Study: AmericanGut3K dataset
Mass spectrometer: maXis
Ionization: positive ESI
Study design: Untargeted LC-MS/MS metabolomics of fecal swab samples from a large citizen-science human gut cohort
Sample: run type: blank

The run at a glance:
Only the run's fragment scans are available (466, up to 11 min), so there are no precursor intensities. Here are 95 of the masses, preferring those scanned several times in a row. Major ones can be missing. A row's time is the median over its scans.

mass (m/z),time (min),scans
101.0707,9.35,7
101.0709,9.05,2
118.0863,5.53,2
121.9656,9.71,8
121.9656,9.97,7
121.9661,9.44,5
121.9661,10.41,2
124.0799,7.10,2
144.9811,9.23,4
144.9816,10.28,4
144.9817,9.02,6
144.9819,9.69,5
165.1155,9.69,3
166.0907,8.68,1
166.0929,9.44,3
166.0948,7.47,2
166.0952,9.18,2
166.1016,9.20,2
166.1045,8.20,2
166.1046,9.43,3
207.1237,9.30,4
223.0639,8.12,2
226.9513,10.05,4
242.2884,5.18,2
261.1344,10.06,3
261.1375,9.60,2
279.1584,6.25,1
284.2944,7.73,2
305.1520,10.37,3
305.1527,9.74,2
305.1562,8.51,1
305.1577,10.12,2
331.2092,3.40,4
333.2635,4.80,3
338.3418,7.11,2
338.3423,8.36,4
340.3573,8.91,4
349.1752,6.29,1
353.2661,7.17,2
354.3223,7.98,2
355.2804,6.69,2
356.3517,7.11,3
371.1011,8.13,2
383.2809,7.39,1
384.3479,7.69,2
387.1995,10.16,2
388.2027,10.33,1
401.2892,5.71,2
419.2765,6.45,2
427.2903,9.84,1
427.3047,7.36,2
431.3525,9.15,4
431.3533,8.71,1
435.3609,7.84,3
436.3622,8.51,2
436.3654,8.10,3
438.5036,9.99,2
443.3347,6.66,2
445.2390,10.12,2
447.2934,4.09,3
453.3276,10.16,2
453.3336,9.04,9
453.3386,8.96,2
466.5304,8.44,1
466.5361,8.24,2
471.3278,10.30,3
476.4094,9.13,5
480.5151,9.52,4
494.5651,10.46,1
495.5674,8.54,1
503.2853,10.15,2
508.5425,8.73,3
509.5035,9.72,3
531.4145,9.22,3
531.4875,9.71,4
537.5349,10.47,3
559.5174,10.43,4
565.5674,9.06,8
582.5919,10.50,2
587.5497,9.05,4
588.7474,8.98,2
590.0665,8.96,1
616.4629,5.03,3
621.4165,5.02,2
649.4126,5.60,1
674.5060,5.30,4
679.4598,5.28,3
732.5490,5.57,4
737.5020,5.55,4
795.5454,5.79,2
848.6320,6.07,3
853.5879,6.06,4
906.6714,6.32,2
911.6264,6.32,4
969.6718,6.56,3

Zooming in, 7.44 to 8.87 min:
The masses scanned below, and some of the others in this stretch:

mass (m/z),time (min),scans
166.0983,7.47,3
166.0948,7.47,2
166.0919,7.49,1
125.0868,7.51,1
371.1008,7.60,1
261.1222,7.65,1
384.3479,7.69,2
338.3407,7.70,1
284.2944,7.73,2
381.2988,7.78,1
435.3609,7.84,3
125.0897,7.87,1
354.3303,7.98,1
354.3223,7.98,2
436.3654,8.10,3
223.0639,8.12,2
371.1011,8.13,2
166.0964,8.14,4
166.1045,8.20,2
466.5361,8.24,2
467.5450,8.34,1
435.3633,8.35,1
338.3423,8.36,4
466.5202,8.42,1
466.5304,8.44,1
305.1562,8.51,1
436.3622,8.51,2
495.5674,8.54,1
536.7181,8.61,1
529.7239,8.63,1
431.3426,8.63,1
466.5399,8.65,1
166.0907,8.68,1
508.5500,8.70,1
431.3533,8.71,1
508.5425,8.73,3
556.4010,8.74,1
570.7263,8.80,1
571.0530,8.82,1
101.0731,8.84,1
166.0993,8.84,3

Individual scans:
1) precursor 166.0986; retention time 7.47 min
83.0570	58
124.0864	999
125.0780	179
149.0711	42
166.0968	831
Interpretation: Tentative composition C8H12N3O+. This scan alone may not settle the call. (p = 0.71).
Possible structures for C8H11N3O [M+H]+ (probability):
N-(4,6-dimethylpyrimidin-2-yl)acetamide, CC(=O)Nc1nc(C)cc(C)n1, p=22%
N-(2,4-diaminophenyl)acetamide, CC(=O)Nc1ccc(N)cc1N, p=3%
not listed, p=75%
Fragment ions:
166.0968 C8H12N3O+ (precursor)
149.0711 C8H9N2O+ loss of NH3
124.0864 C6H10N3+ loss of C2H2O

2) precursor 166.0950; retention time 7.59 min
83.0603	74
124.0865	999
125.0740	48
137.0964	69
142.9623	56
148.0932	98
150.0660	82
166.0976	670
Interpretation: C8H12N3O+; most likely C8H11N3O as [M+H]+. No structure assigned. (p = 0.82).
Possible structures for C8H11N3O [M+H]+ (probability):
N-(2,4-diaminophenyl)acetamide, CC(=O)Nc1ccc(N)cc1N, p=7%
CC(=O)Nc1nc(N)ccc1C (in silico), p=4%
CC(=O)Nc1ccc(C)c(N)n1 (in silico), p=3%
CC(=O)Nc1cc(C)cc(N)n1 (in silico), p=3%
not listed, p=83%
Fragment ions:
166.0976 C8H12N3O+ (precursor)
150.0660 C7H8N3O+ loss of CH4
124.0865 C6H10N3+ loss of C2H2O
83.0603 C4H7N2+ loss of C4H5NO

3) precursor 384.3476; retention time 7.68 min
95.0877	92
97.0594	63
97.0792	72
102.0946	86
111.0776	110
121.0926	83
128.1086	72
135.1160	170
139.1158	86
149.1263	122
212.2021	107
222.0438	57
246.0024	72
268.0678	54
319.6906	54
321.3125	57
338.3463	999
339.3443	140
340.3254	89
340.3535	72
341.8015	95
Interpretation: The ion is C23H46NO3+.

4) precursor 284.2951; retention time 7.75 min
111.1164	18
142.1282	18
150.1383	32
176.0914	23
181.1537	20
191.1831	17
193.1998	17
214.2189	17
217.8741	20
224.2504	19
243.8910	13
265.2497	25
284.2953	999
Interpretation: The ion is C18H38NO+.

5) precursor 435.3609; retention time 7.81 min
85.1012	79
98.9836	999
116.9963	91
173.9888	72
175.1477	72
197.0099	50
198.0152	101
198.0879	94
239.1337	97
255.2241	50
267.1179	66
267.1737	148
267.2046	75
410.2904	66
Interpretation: Tentatively Tris(2-ethylhexyl)phosphate, CCCCC(CC)COP(=O)(OCC(CC)CCCC)OCC(CC)CCCC (C24H51O4P, [M+H]+). (p = 0.57). Class: Organic phosphoric acids and derivatives. This scan alone may not settle the call.
Possible structures for C24H51O4P [M+H]+ (probability):
Tris(2-ethylhexyl)phosphate, CCCCC(CC)COP(=O)(OCC(CC)CCCC)OCC(CC)CCCC, p=57%
not listed, p=43%
Fragment ions:
175.1477 C13H19+
98.9836 H4O4P+
85.1012 C6H13+

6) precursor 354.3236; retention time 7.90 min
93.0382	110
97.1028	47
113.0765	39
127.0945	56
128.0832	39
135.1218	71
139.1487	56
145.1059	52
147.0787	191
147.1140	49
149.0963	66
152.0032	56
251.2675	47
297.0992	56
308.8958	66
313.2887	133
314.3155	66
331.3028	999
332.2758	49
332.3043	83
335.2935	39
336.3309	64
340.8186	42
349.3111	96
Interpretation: Low-mass fragments fit 149.0963 C10H13O+, 139.1487 C10H19+.

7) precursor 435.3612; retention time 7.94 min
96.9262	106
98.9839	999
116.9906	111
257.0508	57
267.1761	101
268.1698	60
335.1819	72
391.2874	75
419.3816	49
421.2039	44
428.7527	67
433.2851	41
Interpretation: Tentatively Tris(2-ethylhexyl)phosphate, CCCCC(CC)COP(=O)(OCC(CC)CCCC)OCC(CC)CCCC (C24H51O4P, [M+H]+). (p = 0.66).
Possible structures for C24H51O4P [M+H]+ (probability):
Tris(2-ethylhexyl)phosphate, CCCCC(CC)COP(=O)(OCC(CC)CCCC)OCC(CC)CCCC, p=66%
dodecyl dihexyl phosphate, CCCCCCCCCCCCOP(=O)(OCCCCCC)OCCCCCC, p=5%
not listed, p=29%
Fragment ions:
98.9839 H4O4P+

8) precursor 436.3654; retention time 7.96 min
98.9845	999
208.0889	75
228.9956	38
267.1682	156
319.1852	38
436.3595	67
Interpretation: Tentative composition C24H52O4P+. The selected precursor is its M+1 isotope peak. (p = 0.70)

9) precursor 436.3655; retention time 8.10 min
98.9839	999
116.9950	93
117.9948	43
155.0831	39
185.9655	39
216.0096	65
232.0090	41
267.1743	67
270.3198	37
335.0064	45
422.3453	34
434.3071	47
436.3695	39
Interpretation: Tentative composition C24H52O4P+. The selected precursor is its M+1 isotope peak. (p = 0.57)

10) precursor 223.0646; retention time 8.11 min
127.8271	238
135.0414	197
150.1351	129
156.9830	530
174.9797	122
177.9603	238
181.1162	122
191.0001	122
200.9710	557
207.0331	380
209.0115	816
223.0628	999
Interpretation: Tentative composition C9H19S3+. This scan alone may not settle the call. Much of the strong signal is not assigned to this ion.

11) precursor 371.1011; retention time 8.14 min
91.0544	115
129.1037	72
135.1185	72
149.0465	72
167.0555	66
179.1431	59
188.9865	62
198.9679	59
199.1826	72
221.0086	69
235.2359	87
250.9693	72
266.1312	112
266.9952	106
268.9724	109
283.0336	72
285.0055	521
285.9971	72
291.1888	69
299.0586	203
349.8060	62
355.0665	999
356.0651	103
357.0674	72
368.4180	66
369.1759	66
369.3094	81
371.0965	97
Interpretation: Reads as siloxane background ion. (p = 0.95)

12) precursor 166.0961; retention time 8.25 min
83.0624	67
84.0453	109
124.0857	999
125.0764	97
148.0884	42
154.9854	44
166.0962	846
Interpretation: Tentative composition C6H13N3NaO+. This scan alone may not settle the call.

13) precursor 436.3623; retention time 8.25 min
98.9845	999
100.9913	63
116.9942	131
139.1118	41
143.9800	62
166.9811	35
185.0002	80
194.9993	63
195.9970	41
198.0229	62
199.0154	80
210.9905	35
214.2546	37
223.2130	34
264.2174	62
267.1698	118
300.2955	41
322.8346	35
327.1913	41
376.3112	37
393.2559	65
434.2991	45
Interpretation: Tentative composition C24H52O4P+. The selected precursor is its M+1 isotope peak. (p = 0.73)

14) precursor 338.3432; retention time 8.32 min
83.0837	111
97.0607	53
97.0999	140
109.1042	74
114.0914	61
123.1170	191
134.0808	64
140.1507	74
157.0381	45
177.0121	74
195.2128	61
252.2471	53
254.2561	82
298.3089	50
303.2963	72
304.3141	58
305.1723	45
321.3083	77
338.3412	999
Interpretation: The ion is C22H44NO+. This scan alone may not settle the call.

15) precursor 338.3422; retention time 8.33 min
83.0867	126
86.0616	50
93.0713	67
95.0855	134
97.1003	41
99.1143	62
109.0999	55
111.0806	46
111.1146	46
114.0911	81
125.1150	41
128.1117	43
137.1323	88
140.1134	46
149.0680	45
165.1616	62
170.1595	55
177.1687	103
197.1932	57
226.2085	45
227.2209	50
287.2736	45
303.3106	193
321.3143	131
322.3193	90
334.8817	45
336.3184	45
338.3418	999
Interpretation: The ion is C22H44NO+.

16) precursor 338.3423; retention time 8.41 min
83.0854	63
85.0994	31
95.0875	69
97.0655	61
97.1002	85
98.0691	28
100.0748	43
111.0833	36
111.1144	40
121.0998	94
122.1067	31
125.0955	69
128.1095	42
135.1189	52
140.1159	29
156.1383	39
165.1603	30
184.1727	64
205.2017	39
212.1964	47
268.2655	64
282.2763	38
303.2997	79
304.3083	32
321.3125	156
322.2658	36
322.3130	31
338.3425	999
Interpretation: Probably FA 22:1 amide, C22H43NO, as [M+H]+.

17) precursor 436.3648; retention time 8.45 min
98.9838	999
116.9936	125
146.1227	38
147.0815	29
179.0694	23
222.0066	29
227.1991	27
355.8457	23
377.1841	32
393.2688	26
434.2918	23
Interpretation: Tentative composition C24H52O4P+. The selected precursor is its M+1 isotope peak. (p = 0.64)

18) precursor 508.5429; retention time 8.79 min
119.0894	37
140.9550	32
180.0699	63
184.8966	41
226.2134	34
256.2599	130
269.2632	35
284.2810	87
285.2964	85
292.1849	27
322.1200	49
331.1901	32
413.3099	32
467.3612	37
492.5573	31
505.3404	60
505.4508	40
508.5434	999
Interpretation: Tentative composition C34H70NO+. This scan alone may not settle the call.

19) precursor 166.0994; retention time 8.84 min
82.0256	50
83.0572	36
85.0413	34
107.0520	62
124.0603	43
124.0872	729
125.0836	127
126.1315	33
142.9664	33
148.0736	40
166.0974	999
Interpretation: C8H12N3O+; most likely C8H11N3O as [M+H]+. No structure assigned. (p = 0.84).
Possible structures for C8H11N3O [M+H]+ (probability):
CC(=O)Nc1ccc(C)c(N)n1 (in silico), p=5%
CC(=O)Nc1nc(N)ccc1C (in silico), p=5%
not listed, p=90%
Fragment ions:
166.0974 C8H12N3O+ (precursor)
124.0872 C6H10N3+ loss of C2H2O

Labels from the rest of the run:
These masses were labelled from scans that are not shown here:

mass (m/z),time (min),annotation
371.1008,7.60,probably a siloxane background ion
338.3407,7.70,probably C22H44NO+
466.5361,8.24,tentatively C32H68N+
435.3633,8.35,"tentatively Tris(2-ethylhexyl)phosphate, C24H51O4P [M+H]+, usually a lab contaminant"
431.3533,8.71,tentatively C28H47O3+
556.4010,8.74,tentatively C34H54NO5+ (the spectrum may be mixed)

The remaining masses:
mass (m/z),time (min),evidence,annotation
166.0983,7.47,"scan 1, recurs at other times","tentatively C8H12N3O+ (perhaps background, or a peak's tail)"
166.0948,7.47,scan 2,probably C8H11N3O [M+H]+
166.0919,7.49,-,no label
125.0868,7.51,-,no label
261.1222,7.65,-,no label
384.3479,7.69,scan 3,probably C23H46NO3+
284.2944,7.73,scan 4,probably C18H38NO+
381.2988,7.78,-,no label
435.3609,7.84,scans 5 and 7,"tentatively Tris(2-ethylhexyl)phosphate, C24H51O4P [M+H]+, usually a lab contaminant"
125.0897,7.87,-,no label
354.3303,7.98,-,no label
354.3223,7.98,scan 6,no label
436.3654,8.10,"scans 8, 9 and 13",perhaps an isotope peak of C24H52O4P+
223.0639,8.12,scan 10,tentatively C9H19S3+ (the spectrum may be mixed)
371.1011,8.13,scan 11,probably a siloxane background ion
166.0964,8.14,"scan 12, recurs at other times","tentatively C6H13N3NaO+ (perhaps background, or a peak's tail)"
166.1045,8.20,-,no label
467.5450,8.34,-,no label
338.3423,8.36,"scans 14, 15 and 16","likely FA 22:1 amide, C22H43NO [M+H]+, usually a lab contaminant"
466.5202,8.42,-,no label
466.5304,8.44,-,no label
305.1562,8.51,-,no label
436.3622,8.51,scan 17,perhaps an isotope peak of C24H52O4P+
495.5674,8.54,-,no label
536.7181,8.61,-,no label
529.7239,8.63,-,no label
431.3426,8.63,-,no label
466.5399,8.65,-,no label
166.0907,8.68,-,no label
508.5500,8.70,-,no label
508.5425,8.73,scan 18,tentatively C34H70NO+
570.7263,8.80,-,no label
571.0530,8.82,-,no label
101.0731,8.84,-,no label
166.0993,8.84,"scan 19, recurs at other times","probably C8H11N3O [M+H]+ (perhaps background, or a peak's tail)"